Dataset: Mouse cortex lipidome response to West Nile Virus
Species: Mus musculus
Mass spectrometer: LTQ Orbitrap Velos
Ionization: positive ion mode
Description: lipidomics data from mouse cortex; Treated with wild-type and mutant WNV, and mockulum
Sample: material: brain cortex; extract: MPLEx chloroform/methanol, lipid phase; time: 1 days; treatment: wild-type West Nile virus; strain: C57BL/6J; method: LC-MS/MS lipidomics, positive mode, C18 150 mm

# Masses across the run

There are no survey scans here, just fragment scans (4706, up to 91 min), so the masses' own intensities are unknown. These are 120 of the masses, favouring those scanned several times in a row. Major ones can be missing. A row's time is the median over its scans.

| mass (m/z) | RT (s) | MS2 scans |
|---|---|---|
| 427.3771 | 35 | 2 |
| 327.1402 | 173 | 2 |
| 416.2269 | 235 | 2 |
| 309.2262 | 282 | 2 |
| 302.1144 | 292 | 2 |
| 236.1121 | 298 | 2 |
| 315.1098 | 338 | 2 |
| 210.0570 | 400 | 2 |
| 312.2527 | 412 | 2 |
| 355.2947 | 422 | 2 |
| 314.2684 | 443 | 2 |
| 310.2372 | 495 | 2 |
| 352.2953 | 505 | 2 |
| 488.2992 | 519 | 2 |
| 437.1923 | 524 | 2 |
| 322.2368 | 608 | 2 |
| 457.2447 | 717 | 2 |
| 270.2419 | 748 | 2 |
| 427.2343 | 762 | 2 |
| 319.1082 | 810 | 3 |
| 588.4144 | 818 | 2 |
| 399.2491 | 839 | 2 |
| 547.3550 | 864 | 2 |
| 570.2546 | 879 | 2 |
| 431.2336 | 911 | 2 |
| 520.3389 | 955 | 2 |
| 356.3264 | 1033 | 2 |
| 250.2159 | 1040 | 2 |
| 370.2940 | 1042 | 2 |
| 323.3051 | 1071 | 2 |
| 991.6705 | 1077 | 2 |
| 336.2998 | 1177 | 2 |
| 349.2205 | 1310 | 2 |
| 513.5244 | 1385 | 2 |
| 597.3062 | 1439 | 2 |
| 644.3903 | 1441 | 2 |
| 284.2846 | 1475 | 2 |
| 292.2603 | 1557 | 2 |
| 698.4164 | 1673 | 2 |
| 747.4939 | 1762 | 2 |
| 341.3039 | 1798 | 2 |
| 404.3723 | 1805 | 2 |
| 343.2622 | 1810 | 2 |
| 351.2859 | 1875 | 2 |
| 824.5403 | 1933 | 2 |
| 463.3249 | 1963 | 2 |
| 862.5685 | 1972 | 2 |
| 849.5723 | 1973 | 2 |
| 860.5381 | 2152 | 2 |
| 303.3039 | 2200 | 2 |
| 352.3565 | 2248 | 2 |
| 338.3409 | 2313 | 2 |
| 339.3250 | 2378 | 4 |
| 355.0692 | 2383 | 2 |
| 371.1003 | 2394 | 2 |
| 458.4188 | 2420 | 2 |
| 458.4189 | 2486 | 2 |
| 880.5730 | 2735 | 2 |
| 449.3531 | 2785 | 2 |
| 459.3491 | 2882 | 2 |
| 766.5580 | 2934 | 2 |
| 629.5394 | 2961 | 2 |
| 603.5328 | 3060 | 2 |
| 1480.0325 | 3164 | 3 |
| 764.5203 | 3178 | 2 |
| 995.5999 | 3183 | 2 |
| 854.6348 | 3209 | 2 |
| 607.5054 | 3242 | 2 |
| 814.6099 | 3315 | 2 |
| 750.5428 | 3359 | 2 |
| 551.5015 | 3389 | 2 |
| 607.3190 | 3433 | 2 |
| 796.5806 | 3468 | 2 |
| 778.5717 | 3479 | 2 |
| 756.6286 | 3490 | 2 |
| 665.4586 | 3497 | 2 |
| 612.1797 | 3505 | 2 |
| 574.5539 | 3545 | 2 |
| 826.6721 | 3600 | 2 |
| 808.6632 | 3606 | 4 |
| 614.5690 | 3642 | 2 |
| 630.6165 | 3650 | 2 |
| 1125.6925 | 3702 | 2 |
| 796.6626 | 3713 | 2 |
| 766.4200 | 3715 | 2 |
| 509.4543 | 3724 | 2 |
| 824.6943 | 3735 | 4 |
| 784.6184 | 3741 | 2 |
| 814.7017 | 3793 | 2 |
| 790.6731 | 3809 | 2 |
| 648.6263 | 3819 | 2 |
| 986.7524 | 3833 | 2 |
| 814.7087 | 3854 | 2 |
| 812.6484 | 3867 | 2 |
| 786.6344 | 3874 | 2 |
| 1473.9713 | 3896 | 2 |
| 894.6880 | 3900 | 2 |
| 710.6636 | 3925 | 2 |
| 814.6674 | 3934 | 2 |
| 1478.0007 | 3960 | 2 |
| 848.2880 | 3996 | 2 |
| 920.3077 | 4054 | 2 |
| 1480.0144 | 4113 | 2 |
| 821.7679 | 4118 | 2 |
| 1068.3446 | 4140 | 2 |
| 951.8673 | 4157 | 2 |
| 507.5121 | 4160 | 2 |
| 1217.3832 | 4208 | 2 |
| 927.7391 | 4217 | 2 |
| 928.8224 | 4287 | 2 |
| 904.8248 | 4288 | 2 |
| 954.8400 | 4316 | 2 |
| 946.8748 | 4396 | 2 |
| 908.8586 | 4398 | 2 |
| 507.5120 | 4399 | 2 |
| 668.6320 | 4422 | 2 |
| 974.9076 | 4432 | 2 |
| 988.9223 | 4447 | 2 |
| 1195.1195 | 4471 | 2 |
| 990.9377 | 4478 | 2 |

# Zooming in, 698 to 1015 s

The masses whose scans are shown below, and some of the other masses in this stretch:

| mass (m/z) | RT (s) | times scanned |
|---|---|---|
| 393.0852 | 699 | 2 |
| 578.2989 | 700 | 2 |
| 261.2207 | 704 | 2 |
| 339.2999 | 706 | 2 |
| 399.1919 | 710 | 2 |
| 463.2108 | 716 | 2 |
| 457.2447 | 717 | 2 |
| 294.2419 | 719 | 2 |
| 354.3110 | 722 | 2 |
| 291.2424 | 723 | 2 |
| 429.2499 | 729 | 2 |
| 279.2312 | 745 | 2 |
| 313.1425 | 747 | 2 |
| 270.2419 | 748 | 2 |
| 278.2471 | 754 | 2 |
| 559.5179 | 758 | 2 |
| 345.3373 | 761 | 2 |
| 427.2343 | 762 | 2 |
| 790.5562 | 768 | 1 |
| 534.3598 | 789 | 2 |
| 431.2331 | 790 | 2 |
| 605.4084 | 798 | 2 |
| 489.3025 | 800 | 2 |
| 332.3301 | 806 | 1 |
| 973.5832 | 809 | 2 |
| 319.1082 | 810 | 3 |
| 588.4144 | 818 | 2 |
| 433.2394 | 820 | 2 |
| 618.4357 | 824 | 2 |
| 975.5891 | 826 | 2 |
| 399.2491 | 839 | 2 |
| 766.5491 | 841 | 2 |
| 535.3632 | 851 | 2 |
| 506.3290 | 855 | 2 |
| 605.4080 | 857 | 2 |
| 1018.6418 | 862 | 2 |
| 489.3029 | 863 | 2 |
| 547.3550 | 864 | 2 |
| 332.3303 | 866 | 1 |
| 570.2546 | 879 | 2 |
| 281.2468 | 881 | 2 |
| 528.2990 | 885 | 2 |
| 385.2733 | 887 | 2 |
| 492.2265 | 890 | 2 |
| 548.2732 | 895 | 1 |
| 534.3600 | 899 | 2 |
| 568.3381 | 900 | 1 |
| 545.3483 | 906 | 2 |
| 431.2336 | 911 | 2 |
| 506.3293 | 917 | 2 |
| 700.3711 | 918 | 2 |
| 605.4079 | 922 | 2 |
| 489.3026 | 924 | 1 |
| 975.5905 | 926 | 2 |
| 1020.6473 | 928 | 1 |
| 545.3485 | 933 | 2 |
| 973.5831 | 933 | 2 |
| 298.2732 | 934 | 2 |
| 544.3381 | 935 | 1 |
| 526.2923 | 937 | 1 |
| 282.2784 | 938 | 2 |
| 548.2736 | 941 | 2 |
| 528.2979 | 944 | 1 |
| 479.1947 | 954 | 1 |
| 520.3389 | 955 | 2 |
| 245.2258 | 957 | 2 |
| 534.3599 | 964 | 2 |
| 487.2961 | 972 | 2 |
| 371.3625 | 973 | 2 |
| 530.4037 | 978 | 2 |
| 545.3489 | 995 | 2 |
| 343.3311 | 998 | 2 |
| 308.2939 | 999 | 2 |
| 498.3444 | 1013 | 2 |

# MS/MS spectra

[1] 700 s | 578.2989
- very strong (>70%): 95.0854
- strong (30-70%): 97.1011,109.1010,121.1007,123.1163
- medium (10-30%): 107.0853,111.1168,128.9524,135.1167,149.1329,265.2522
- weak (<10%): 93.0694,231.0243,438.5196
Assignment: Small ions: 149.1329 C11H17+, 135.1167 C10H15+, 123.1163 C9H15+, 121.1007 C9H13+, 111.1168 C8H15+, 109.1010 C8H13+, 107.0853 C8H11+, 97.1011 C7H13+, 95.0854 C7H11+, 93.0694 C7H9+. Formula candidates: C23H48NO15+ 0.25; C27H50NO8P2+ 0.16. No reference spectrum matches.

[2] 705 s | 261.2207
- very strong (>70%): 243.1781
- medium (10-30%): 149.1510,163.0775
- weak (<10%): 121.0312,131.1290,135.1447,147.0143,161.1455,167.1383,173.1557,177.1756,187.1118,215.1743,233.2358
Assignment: The ion is C18H29O+. A better scan would help confirm this. Much of the strong signal is not assigned to this ion.

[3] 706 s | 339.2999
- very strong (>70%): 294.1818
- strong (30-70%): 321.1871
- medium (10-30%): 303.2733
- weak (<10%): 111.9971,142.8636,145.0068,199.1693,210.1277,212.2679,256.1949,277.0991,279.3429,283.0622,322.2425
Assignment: Tentative composition C20H39N2O2+. A better scan would help confirm this. Much of the strong signal is not assigned to this ion.

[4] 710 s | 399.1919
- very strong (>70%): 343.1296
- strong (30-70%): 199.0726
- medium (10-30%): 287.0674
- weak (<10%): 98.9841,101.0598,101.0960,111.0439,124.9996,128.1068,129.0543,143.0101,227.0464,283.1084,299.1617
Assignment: Precursor loses C4H8 to 343.1296. Formula candidates: C20H32O6P+ 0.60; C25H28NaO3+ 0.09. The first would be C20H31O6P as [M+H]+. Assuming C20H32O6P+: fragments: 343.1296 C16H24O6P+, 299.1617 C12H28O6P+, 287.0674 C12H16O6P+, 199.0726 C6H16O5P+, 143.0101 C2H8O5P+, 101.0960 C6H13O+, 98.9841 H4O4P+. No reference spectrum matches.

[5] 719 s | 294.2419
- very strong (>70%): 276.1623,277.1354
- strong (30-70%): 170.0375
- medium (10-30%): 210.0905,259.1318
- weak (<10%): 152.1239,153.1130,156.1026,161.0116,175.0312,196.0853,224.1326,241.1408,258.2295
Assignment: The ion is C18H32NO2+. A better scan would help confirm this. Much of the strong signal is not assigned to this ion.

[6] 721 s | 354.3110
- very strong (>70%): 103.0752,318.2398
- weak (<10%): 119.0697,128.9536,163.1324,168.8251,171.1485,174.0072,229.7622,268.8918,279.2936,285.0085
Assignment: Reads as siloxane background ion. A better scan would help confirm this.

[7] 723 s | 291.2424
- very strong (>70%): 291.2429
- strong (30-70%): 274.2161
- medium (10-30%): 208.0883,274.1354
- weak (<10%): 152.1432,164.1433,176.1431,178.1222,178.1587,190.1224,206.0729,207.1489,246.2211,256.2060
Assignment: The ion is C18H31N2O+.
Peak assignments:
  152.1432: C10H18N+ (loss of C8H13NO)
  164.1433: C11H18N+ (loss of C7H13NO)
  176.1431: C12H18N+ (loss of C6H13NO)
  190.1224: C12H16NO+ (loss of C6H15N)
  207.1489: C12H19N2O+ (loss of C6H12)
  246.2211: C17H28N+ (loss of CH3NO)
  274.2161: C18H28NO+ (loss of NH3)
  291.2429: C18H31N2O+ precursor

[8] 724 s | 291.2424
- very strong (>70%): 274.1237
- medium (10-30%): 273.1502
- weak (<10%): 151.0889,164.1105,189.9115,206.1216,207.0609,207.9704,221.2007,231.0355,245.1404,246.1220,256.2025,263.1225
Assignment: The ion is C18H31N2O+. A better scan would help confirm this. Much of the strong signal is not assigned to this ion.

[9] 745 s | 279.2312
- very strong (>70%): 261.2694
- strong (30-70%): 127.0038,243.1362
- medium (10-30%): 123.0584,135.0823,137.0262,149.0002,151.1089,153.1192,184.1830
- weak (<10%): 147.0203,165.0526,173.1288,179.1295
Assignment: The ion is C18H31O2+. A better scan would help confirm this. Much of the strong signal is not assigned to this ion.

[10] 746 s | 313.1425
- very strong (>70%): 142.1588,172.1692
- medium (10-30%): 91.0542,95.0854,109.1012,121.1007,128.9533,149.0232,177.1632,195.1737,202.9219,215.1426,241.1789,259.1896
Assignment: Tentative composition C19H21O4+. A better scan would help confirm this.

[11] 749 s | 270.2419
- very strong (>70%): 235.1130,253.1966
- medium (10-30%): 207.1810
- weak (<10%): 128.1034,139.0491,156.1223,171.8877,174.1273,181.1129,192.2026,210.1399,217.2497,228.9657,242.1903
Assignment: The ion is C16H32NO2+. A better scan would help confirm this. Much of the strong signal is not assigned to this ion.

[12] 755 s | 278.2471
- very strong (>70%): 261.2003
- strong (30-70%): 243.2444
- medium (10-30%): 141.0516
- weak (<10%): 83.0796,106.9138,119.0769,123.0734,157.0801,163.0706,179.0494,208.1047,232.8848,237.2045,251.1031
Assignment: The ion is C18H32NO+. A better scan would help confirm this. Much of the strong signal is not assigned to this ion.

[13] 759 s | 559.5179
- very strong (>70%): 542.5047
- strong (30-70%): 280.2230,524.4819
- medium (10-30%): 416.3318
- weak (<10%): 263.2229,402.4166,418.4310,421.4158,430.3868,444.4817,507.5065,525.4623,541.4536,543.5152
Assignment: Tentative composition C36H67N2O2+. A better scan would help confirm this. Much of the strong signal is not assigned to this ion.

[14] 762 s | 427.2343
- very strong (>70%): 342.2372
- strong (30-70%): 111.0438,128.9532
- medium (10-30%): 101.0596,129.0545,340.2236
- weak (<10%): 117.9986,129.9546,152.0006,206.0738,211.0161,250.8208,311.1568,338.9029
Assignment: Small ions: 129.0545 C6H9O3+, 111.0438 C6H7O2+, 101.0596 C5H9O2+. No formula scored well. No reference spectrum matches.

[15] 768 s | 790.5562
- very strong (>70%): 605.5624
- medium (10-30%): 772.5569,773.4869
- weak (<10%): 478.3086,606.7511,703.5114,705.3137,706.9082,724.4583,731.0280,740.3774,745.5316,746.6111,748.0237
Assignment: Tentative composition C42H81NO10P+.
Peak assignments:
  605.5624: C36H78O4P+ (loss of C6H3NO6)

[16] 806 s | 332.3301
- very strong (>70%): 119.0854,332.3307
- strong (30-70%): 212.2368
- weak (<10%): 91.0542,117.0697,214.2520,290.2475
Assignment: The ion is C23H42N+. Likely class: Benzene and substituted derivatives.
Peak assignments:
  119.0854: C9H11+
  212.2368: C14H30N+ (loss of C9H12)
  332.3307: C23H42N+ precursor

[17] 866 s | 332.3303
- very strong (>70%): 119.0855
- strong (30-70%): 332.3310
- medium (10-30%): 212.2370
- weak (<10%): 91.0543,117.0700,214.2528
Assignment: The ion is C23H42N+. Likely class: Benzene and substituted derivatives.
Peak assignments:
  119.0855: C9H11+
  212.2370: C14H30N+ (loss of C9H12)
  332.3310: C23H42N+ precursor

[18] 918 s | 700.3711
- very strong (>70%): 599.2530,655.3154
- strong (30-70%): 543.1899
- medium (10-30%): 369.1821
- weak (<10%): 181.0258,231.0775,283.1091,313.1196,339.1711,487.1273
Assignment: Precursor loses C2H7N to 655.3154. Formula candidates: C29H59NNaO16+ 0.11. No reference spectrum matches.

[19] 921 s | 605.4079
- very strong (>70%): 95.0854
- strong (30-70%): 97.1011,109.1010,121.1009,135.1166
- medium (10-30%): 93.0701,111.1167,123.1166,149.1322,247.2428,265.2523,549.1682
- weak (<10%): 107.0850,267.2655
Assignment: Small ions: 149.1322 C11H17+, 135.1166 C10H15+, 123.1166 C9H15+, 121.1009 C9H13+, 111.1167 C8H15+, 109.1010 C8H13+, 107.0850 C8H11+, 97.1011 C7H13+, 95.0854 C7H11+, 93.0701 C7H9+. No formula scored well. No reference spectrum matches.

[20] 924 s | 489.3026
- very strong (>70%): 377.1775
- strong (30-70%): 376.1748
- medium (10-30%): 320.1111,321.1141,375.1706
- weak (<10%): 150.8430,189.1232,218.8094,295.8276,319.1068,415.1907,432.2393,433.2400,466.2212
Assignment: Tentative composition C29H44O4P+. What was isolated is the M+2 isotope of that ion.

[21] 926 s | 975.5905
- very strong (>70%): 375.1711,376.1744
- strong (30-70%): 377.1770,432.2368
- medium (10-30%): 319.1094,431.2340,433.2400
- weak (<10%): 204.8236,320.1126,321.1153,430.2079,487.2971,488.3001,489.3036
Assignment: Tentative composition C58H87O8P2+. What was isolated is the M+2 isotope of that ion.

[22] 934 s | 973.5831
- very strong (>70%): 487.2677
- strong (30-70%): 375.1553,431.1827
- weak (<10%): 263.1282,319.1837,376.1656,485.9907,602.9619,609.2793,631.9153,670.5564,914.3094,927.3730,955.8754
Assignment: Tentative composition C58H87O8P2+. A better scan would help confirm this.
Peak assignments:
  263.1282: C15H19O4+

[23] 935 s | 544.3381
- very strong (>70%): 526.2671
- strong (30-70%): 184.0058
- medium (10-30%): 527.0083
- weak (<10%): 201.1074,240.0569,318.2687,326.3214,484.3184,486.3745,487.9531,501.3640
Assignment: The ion is C28H51NO7P+. A better scan would help confirm this. Much of the strong signal is not assigned to this ion.

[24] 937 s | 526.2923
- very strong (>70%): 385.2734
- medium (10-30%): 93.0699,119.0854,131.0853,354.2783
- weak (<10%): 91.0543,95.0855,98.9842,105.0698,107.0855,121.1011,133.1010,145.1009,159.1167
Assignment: Level 3: LPE 22:6 | C27H44NO7P | [M+H]+.
Peak assignments:
  91.0543: C7H7+
  93.0699: C7H9+
  95.0855: C7H11+
  98.9842: H4O4P+
  105.0698: C8H9+
  107.0855: C8H11+
  119.0854: C9H11+
  121.1011: C9H13+
  131.0853: C10H11+
  133.1010: C10H13+
  145.1009: C11H13+
  159.1167: C12H15+
  354.2783: C24H36NO+ (loss of C3H9O6P)
  385.2734: C25H37O3+ (loss of C2H8NO4P)

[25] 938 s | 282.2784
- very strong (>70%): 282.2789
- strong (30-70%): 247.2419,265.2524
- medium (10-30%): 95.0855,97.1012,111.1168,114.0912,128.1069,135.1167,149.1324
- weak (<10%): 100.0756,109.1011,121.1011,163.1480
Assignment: A weak lead: FA 18:1 amide, C18H35NO, [M+H]+.
Peak assignments:
  95.0855: C7H11+ (loss of C11H25NO)
  97.1012: C7H13+ (loss of C11H23NO)
  100.0756: C5H10NO+ (loss of C13H26)
  109.1011: C8H13+ (loss of C10H23NO)
  111.1168: C8H15+ (loss of C10H21NO)
  114.0912: C6H12NO+ (loss of C12H24)
  121.1011: C9H13+
  128.1069: C7H14NO+ (loss of C11H22)
  135.1167: C10H15+
  149.1324: C11H17+
  247.2419: C18H31+ (loss of H2O + NH3)
  265.2524: C18H33O+ (loss of NH3)
  282.2789: C18H36NO+ precursor

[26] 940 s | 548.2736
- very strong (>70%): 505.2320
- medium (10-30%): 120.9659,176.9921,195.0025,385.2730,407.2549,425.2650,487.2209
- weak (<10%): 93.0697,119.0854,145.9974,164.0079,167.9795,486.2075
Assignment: Appears at about the same time as scan 24, and the two masses fit one molecule, C27H44NO7P, as [M+H]+ there and [M+Na]+ here. Probably LPE 22:6, C27H44NO7P, as [M+Na]+.
Peak assignments:
  145.9974: C2H6NNaO3P+
  164.0079: C2H8NNaO4P+
  176.9921: C3H7NaO5P+
  195.0025: C3H9NaO6P+
  385.2730: C25H37O3+ (loss of C2H7NNaO4P)
  407.2549: C25H36NaO3+ (loss of C2H8NO4P)
  487.2209: C25H37NaO6P+ (loss of C2H7NO)
  505.2320: C25H39NaO7P+ (loss of C2H5N)

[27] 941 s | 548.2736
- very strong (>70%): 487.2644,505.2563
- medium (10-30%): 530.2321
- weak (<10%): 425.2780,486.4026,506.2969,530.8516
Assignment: Appears at about the same time as scan 24, and together they fit one molecule, C27H44NO7P, as [M+H]+ there and [M+Na]+ here. That would make the ion C27H44NNaO7P+.

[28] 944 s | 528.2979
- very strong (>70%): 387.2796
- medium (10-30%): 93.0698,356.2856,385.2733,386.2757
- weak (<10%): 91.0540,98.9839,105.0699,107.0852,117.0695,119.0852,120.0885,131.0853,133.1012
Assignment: Precursor loses C2H8NO4P to 387.2796. Small ions: 133.1012 C10H13+, 131.0853 C10H11+, 119.0852 C9H11+, 117.0695 C9H9+, 107.0852 C8H11+, 105.0699 C8H9+, 93.0698 C7H9+, 91.0540 C7H7+. No formula scored well. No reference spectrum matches.

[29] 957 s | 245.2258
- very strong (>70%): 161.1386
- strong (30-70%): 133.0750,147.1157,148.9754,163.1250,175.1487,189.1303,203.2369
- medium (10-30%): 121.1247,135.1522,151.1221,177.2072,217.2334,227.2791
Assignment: The ion is C18H29+. A better scan would help confirm this. Much of the strong signal is not assigned to this ion.

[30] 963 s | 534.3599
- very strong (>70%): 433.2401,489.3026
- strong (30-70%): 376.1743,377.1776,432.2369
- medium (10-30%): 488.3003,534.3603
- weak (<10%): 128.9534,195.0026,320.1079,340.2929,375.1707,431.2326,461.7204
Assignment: Precursor loses C2H7N to 489.3026. Formula candidates: C31H52NO4S+ 0.16. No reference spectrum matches.

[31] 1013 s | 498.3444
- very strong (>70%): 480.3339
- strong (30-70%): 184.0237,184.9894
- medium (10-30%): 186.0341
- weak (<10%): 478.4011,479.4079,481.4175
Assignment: Precursor loses H2O to 480.3339. Formula candidates: C24H52NO7S+ 0.28. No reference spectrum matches.

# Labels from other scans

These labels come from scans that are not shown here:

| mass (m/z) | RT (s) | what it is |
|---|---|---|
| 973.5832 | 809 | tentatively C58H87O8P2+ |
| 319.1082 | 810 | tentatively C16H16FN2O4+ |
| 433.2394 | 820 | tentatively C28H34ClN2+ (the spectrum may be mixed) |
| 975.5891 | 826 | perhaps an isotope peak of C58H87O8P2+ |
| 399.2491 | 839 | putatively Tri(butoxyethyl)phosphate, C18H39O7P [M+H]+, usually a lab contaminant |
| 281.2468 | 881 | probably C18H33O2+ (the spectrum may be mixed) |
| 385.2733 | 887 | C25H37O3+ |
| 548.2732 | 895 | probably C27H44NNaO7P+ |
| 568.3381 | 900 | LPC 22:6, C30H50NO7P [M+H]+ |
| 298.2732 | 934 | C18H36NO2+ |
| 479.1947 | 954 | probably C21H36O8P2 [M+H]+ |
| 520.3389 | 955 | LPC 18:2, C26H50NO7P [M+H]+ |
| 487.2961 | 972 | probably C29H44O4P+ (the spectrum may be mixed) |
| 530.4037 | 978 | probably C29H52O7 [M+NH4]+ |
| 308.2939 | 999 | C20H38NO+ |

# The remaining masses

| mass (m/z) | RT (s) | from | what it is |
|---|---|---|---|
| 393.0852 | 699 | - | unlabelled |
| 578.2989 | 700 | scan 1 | unlabelled |
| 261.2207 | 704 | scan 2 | probably C18H29O+ (the spectrum may be mixed) |
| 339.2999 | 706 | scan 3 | tentatively C20H39N2O2+ (the spectrum may be mixed) |
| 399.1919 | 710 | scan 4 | unlabelled |
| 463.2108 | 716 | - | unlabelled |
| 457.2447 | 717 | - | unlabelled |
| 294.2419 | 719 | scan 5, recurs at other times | probably C18H32NO2+ (the spectrum may be mixed) (perhaps background, or a peak's tail) |
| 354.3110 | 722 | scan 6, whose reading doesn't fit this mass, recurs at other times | unlabelled (perhaps background, or a peak's tail) |
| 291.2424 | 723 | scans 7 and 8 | C18H31N2O+ |
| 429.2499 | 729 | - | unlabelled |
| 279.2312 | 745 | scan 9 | probably C18H31O2+ (the spectrum may be mixed) |
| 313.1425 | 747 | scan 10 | tentatively C19H21O4+ |
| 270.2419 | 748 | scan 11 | probably C16H32NO2+ (the spectrum may be mixed) |
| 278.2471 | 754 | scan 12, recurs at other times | probably C18H32NO+ (the spectrum may be mixed) (perhaps background, or a peak's tail) |
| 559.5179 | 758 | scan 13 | tentatively C36H67N2O2+ (the spectrum may be mixed) |
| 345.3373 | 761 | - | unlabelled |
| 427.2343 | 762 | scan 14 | unlabelled |
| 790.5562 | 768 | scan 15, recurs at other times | tentatively C42H81NO10P+ (perhaps background, or a peak's tail) |
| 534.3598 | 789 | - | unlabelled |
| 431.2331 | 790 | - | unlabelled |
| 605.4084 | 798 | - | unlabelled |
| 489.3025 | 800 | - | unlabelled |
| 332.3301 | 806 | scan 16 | C23H42N+ |
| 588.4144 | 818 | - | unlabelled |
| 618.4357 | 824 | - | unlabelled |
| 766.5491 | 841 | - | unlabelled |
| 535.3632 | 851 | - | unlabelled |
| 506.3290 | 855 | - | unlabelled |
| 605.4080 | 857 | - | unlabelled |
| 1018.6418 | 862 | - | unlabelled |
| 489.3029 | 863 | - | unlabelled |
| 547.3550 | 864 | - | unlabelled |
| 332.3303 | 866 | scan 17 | C23H42N+ |
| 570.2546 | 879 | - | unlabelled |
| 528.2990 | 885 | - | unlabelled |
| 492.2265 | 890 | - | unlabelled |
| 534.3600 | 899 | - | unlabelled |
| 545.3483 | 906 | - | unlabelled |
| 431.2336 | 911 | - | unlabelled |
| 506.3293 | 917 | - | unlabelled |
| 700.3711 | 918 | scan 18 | unlabelled |
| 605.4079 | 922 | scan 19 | unlabelled |
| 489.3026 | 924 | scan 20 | perhaps an isotope peak of C29H44O4P+ |
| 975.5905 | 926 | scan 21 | perhaps an isotope peak of C58H87O8P2+ |
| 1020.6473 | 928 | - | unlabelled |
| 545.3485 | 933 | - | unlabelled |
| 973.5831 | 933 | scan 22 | tentatively C58H87O8P2+ |
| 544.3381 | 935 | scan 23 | probably C28H51NO7P+ (the spectrum may be mixed) |
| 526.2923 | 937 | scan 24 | LPE 22:6, C27H44NO7P [M+H]+ |
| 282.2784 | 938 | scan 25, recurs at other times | tentatively FA 18:1 amide, C18H35NO [M+H]+, usually a lab contaminant (perhaps background, or a peak's tail) |
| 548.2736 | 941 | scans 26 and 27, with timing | probably [M+Na]+ of the molecule that gives 526.2923 (LPE 22:6) |
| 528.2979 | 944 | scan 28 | unlabelled |
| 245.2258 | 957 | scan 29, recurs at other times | probably C18H29+ (the spectrum may be mixed) (perhaps background, or a peak's tail) |
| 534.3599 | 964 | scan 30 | unlabelled |
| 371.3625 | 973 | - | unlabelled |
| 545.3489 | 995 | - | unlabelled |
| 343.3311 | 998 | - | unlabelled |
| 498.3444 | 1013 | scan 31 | unlabelled |

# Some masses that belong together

- At 937 s, 2 masses probably come from one molecule, LPE 22:6 (C27H44NO7P): 526.2923 [M+H]+ and 548.2736 [M+Na]+.